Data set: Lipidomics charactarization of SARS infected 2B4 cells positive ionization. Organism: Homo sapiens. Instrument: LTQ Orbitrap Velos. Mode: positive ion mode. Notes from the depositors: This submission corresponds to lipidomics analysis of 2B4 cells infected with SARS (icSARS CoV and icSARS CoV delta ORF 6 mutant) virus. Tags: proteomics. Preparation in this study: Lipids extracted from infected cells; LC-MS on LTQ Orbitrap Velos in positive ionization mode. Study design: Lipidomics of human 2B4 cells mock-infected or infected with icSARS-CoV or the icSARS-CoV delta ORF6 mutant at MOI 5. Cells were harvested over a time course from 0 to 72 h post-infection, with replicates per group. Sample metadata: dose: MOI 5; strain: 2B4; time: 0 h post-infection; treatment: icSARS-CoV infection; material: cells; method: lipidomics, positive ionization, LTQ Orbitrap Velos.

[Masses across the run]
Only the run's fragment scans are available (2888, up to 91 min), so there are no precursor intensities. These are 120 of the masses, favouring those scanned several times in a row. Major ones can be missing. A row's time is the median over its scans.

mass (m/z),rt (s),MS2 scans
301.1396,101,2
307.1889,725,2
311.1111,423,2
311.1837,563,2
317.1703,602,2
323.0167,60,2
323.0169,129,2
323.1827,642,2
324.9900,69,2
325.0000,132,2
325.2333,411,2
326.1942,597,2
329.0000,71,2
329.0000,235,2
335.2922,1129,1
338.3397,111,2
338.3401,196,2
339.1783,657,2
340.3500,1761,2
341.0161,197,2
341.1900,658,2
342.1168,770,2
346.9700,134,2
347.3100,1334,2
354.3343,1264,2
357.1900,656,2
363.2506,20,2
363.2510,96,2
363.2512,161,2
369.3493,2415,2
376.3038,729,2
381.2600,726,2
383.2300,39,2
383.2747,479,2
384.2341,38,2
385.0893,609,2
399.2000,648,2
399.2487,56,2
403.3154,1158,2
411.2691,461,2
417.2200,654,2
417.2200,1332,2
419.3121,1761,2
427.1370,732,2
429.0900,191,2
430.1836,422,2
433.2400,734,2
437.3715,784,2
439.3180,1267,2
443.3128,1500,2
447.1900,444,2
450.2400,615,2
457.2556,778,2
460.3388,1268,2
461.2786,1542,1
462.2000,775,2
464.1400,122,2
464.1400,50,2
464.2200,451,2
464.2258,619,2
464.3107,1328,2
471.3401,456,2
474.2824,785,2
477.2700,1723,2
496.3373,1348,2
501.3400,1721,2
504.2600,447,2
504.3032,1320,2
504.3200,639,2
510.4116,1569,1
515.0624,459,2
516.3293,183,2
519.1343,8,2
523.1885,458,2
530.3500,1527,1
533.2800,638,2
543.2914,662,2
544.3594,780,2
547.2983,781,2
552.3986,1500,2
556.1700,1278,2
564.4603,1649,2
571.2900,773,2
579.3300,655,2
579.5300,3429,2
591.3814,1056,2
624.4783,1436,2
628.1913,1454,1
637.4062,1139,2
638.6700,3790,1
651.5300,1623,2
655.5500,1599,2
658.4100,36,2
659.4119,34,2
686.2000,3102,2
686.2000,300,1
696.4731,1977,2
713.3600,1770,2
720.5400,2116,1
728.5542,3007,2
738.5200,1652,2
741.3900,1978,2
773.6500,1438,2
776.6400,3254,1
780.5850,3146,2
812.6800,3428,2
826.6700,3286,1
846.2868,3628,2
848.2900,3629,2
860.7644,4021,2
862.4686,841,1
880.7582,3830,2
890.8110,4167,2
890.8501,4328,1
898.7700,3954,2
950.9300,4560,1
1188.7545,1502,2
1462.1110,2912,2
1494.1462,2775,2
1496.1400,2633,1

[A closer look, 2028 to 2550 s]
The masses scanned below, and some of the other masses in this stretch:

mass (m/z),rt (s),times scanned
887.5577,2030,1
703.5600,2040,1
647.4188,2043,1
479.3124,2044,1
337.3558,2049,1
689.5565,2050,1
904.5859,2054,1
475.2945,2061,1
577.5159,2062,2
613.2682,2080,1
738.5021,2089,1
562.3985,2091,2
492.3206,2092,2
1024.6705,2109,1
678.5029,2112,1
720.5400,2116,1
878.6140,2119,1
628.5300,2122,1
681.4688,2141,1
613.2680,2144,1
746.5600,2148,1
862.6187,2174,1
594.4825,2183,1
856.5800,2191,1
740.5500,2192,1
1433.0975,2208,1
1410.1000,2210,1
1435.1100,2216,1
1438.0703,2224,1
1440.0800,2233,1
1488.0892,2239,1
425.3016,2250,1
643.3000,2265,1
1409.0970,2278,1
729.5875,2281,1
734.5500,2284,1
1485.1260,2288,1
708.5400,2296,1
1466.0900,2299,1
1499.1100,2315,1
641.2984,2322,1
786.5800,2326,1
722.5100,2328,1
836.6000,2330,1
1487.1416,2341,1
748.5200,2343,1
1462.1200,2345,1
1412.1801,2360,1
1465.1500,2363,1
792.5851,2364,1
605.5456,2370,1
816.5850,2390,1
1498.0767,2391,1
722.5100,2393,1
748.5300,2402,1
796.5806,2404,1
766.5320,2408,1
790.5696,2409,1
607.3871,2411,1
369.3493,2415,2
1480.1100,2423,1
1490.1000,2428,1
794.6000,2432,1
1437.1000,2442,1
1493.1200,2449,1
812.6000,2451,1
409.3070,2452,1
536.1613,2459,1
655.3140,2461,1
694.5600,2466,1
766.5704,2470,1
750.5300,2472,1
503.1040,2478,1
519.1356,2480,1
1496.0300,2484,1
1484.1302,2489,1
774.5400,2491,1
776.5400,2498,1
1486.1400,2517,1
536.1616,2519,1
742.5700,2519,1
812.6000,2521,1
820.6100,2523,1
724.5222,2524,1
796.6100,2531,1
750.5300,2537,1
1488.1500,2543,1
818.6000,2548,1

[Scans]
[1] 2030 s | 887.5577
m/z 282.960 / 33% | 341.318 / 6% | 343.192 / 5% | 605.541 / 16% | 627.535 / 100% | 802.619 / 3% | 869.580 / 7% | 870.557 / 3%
Composition C45H85NaO13P+; not identified further. A better scan would help confirm this.

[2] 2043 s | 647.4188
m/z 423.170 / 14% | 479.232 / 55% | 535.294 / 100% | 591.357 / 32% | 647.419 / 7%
Mass differences fit C4H8 to 591.357. Tentative formulas, best first: C41H60O4P+, score 0.42; C31H59N4O10+, score 0.16.

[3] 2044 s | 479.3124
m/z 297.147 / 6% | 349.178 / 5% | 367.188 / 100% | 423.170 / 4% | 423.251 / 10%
Tentative composition C31H43O4+.
Assigned peaks: 297.147 C19H21O3+ | 349.178 C23H25O3+ | 367.188 C23H27O4+ | 423.251 C27H35O4+ loss of C4H8

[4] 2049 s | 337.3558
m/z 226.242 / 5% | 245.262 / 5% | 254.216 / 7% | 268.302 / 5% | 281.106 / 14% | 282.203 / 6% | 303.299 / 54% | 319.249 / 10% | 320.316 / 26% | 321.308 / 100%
Tentative composition C22H45N2+. A better scan would help confirm this. Some main peaks are unassigned, so the spectrum may be mixed.

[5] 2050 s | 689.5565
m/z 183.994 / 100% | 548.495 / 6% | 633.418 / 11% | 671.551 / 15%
Tentative composition C38H78N2O6P+. A better scan would help confirm this.

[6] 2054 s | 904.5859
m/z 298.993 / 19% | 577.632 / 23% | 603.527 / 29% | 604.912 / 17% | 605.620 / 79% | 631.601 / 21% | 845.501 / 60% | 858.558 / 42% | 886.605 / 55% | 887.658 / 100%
Tentative composition C47H87NO13P+.

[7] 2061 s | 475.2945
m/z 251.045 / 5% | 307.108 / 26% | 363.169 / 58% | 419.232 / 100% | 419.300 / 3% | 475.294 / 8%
C28H44O4P+; most likely C28H43O4P as [M+H]+. No structure assigned.
Chance of each structure for C28H43O4P [M+H]+: bis(2,4-ditert-butylphenyl) hydrogen phosphate, CC(C)(C)c1ccc(OP(=O)(O)Oc2ccc(C(C)(C)C)cc2C(C)(C)C)c(C(C)(C)C)c1, p=0.25 | bis(3,5-ditert-butyl-4-hydroxyphenyl)phosphinic acid, CC(C)(C)c1cc(P(=O)(O)c2cc(C(C)(C)C)c(O)c(C(C)(C)C)c2)cc(C(C)(C)C)c1O, p=0.05 | CC(C)(C)c1cc(-c2cc(C(C)(C)C)cc(C(C)(C)C)c2OP(O)O)c(O)c(C(C)(C)C)c1, p=0.04 | bis(3,5-ditert-butylphenyl) hydrogen phosphate, CC(C)(C)c1cc(OP(=O)(O)Oc2cc(C(C)(C)C)cc(C(C)(C)C)c2)cc(C(C)(C)C)c1, p=0.03 | CC(C)(C)c1cc(OPOc2cc(C(C)(C)C)c(O)c(C(C)(C)C)c2)cc(C(C)(C)C)c1O (in silico), p=0.03 | other, p=0.60
Assigned peaks: 251.045 C12H12O4P+ | 307.108 C16H20O4P+ | 363.169 C20H28O4P+ | 419.232 C24H36O4P+ loss of C4H8 | 475.294 C28H44O4P+ (precursor)

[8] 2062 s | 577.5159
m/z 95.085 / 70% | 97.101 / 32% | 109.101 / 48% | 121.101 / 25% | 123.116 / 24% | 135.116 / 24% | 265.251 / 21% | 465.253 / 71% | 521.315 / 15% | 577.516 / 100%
Composition C37H69O4+; not identified further.
Assigned peaks: 95.085 C7H11+ | 97.101 C7H13+ | 109.101 C8H13+ | 121.101 C9H13+ | 123.116 C9H15+ | 135.116 C10H15+ | 265.251 C18H33O+ | 577.516 C37H69O4+ (precursor)

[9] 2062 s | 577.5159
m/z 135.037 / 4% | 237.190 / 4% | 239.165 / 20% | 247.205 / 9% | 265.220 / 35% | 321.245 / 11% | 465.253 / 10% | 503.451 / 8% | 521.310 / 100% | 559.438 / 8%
Composition C37H69O4+; not identified further. A better scan would help confirm this. Some main peaks are unassigned, so the spectrum may be mixed.

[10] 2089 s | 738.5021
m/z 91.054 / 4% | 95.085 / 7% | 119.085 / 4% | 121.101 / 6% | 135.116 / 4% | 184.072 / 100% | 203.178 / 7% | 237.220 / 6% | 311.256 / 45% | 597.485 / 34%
Composition C41H73NO8P+; not identified further. Likely class: Glycerophospholipids.
Assigned peaks: 91.054 C7H7+ | 95.085 C7H11+ | 119.085 C9H11+ | 121.101 C9H13+ | 135.116 C10H15+ | 184.072 C5H15NO4P+ | 203.178 C15H23+ | 237.220 C16H29O+ | 311.256 C19H35O3+ | 597.485 C39H65O4+

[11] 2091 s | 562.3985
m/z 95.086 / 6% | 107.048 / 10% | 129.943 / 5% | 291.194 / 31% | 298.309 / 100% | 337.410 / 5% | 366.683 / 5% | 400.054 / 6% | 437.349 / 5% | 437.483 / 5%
By mass alone: 107.048 C7H7O+. Tentative formulas, best first: C33H57NO4P+, score 0.14.

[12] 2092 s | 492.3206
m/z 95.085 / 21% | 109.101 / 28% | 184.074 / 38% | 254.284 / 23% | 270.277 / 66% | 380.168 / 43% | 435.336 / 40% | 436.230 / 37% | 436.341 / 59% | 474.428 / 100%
Tentative composition C28H47NO4P+. This ion alone may not settle the call.

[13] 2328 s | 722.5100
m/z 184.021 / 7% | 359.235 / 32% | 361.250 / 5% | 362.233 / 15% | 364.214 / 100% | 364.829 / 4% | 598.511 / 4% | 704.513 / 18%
Tentative composition C41H73NO7P+. A better scan would help confirm this.
Assigned peaks: 359.235 C26H31O+ | 364.214 C21H33O3P+•

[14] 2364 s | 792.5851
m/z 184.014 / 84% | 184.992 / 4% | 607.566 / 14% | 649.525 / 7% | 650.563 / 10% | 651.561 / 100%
Tentative composition C46H83NO7P+.
Assigned peaks: 184.014 C7H7NO3P+ | 607.566 C42H73NO+•

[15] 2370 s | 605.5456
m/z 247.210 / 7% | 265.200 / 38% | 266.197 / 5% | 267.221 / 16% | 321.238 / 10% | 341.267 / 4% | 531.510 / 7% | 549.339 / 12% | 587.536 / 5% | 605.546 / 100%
Composition C39H73O4+; not identified further. A better scan would help confirm this.

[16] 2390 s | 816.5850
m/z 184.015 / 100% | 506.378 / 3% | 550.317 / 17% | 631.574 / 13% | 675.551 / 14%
A weak lead: PC 40:6, C48H84NO8P, [M+H-H2O]+.
Assigned peaks: 184.015 C7H7NO3P+

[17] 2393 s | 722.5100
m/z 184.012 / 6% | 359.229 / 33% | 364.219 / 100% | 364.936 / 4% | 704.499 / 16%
Tentative composition C41H73NO7P+. A better scan would help confirm this.

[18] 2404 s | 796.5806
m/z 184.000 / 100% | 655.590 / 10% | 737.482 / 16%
A weak lead: PE 40:4, C45H82NO8P, [M+H]+.
Assigned peaks: 184.000 C3H7NO6P+

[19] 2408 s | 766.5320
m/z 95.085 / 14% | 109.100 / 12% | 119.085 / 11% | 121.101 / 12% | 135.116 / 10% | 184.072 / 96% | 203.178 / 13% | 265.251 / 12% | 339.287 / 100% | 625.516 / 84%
Composition C43H77NO8P+; not identified further.
Assigned peaks: 95.085 C7H11+ | 109.100 C8H13+ | 119.085 C9H11+ | 121.101 C9H13+ | 135.116 C10H15+ | 184.072 C5H15NO4P+ | 203.178 C15H23+ | 265.251 C18H33O+ | 339.287 C21H39O3+ | 625.516 C41H69O4+

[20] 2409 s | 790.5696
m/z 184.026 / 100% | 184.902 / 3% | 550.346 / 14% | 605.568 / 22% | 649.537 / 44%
Tentative composition C46H81NO7P+. A better scan would help confirm this. Some main peaks are unassigned, so the spectrum may be mixed.

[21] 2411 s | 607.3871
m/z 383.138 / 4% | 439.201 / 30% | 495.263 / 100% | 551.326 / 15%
C38H56O4P+; most likely C38H55O4P as [M+H]+. No structure assigned. Likely class: Organic phosphoric acids and derivatives.
Chance of each structure for C38H55O4P [M+H]+: CC(C)(C)c1ccc(OP(=O)(Oc2ccc(C(C)(C)C)cc2C(C)(C)C)Oc2ccc(C(C)(C)C)cc2C(C)(C)C)cc1 (in silico), p=0.16 | (2-tert-butylphenyl) bis(2,4-ditert-butylphenyl) phosphate, CC(C)(C)c1ccc(OP(=O)(Oc2ccccc2C(C)(C)C)Oc2ccc(C(C)(C)C)cc2C(C)(C)C)c(C(C)(C)C)c1, p=0.04 | other, p=0.80
Assigned peaks: 439.201 C26H32O4P+ | 495.263 C30H40O4P+ | 551.326 C34H48O4P+ loss of C4H8

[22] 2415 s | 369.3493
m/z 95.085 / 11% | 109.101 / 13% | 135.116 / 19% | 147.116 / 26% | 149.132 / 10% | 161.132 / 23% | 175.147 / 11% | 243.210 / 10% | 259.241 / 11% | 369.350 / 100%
Composition C27H45+; not identified further. Likely class: Steroids and steroid derivatives.
Assigned peaks: 95.085 C7H11+ | 109.101 C8H13+ | 135.116 C10H15+ | 147.116 C11H15+ | 149.132 C11H17+ | 161.132 C12H17+ | 175.147 C13H19+ | 243.210 C18H27+ | 259.241 C19H31+ | 369.350 C27H45+ (precursor)

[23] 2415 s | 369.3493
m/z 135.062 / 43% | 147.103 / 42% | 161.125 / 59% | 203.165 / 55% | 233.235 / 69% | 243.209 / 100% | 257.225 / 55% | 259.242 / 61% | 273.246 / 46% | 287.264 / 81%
Tentative composition C27H45+. Some main peaks are unassigned, so the spectrum may be mixed.

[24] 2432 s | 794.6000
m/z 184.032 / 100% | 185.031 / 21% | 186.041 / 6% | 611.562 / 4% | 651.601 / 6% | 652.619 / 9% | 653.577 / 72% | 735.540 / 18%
Composition C46H85NO7P+; not identified further. A better scan would help confirm this.

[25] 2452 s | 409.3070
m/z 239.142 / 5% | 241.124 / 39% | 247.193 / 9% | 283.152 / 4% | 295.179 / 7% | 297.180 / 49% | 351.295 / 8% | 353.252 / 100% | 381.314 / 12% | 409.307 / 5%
Tentative composition C28H41O2+. A better scan would help confirm this. Some main peaks are unassigned, so the spectrum may be mixed.

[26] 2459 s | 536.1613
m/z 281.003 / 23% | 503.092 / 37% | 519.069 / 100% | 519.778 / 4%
Reads as siloxane background ion. A better scan would help confirm this.

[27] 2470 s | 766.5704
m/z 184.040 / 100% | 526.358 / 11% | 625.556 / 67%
Tentative composition C44H81NO7P+.

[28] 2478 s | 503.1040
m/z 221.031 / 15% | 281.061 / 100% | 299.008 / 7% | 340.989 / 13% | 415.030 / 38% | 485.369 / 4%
Reads as siloxane background ion. A better scan would help confirm this.

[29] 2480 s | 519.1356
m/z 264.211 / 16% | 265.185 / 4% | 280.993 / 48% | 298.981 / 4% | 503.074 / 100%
Reads as siloxane background ion. A better scan would help confirm this.

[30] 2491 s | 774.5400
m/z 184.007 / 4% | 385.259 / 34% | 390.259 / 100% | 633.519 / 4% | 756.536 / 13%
Tentative composition C45H77NO7P+.

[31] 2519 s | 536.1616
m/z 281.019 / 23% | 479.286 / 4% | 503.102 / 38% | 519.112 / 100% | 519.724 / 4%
Reads as siloxane background ion. A better scan would help confirm this.

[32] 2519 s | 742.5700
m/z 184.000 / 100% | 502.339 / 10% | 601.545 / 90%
C42H81NO7P+; most likely C42H80NO7P as [M+H]+. No structure assigned. Likely class: Glycerophospholipids.
Assigned peaks: 184.000 C3H7NO6P+

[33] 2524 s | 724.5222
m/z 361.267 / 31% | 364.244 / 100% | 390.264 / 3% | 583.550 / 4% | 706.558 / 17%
Tentative composition C41H75NO7P+. A better scan would help confirm this.

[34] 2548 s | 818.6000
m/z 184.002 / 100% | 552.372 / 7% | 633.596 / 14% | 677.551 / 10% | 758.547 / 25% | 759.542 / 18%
Likely the lipid PC O-40:7 (C48H84NO7P, [M+H]+). A better scan would help confirm this.
Assigned peaks: 633.596 C45H77O+

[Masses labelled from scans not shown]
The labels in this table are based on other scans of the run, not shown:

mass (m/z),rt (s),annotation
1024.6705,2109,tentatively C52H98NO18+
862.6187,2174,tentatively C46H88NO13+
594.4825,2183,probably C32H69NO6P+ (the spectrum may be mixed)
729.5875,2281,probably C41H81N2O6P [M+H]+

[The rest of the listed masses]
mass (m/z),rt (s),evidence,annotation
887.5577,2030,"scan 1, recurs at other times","probably C45H85NaO13P+ (perhaps background, or a peak's tail)"
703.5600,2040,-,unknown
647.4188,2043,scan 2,unknown
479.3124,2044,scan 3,tentatively C31H43O4+
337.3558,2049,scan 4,tentatively C22H45N2+ (the spectrum may be mixed)
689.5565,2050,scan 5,tentatively C38H78N2O6P+
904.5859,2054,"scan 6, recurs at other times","tentatively C47H87NO13P+ (perhaps background, or a peak's tail)"
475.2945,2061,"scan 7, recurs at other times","probably C28H43O4P [M+H]+ (perhaps background, or a peak's tail)"
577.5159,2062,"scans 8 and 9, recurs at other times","C37H69O4+ (perhaps background, or a peak's tail)"
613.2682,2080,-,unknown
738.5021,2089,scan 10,C41H73NO8P+
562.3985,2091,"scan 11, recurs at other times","unknown (perhaps background, or a peak's tail)"
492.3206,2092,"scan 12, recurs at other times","tentatively C28H47NO4P+ (perhaps background, or a peak's tail)"
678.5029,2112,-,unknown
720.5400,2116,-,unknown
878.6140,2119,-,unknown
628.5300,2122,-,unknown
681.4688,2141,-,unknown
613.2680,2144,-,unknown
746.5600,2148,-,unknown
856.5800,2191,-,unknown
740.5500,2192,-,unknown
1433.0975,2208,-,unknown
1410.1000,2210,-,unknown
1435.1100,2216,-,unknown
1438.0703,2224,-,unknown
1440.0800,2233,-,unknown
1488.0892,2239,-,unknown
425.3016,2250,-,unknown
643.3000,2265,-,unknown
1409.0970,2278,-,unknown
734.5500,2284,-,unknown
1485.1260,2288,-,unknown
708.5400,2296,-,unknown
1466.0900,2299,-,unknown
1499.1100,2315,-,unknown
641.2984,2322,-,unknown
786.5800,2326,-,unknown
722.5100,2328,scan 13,tentatively C41H73NO7P+
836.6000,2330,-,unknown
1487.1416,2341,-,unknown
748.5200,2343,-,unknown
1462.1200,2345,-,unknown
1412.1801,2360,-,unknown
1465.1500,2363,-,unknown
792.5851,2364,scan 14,tentatively C46H83NO7P+
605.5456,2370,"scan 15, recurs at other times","probably C39H73O4+ (perhaps background, or a peak's tail)"
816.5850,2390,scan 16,"tentatively PC 40:6, C48H84NO8P [M+H-H2O]+"
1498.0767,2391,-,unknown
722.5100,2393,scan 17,tentatively C41H73NO7P+
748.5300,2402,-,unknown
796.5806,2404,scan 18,"tentatively PE 40:4, C45H82NO8P [M+H]+"
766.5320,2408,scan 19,C43H77NO8P+
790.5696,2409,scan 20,tentatively C46H81NO7P+ (the spectrum may be mixed)
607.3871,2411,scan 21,probably C38H55O4P [M+H]+
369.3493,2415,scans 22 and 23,C27H45+
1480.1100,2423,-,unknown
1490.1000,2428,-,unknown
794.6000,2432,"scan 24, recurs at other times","probably C46H85NO7P+ (perhaps background, or a peak's tail)"
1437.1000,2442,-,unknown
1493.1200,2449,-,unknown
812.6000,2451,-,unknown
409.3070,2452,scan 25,tentatively C28H41O2+ (the spectrum may be mixed)
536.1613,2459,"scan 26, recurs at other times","probably a siloxane background ion (perhaps background, or a peak's tail)"
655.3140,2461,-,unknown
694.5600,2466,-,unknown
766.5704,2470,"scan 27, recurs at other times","tentatively C44H81NO7P+ (perhaps background, or a peak's tail)"
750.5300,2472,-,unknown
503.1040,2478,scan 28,probably a siloxane background ion
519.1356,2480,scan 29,probably a siloxane background ion
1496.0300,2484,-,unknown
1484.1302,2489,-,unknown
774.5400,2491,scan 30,tentatively C45H77NO7P+
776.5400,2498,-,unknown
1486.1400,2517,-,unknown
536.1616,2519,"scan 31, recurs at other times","probably a siloxane background ion (perhaps background, or a peak's tail)"
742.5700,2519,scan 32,probably C42H80NO7P [M+H]+
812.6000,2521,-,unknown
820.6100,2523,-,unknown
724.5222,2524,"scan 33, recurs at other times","tentatively C41H75NO7P+ (perhaps background, or a peak's tail)"
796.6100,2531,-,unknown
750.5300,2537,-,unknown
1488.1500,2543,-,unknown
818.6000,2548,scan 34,"likely PC O-40:7, C48H84NO7P [M+H]+"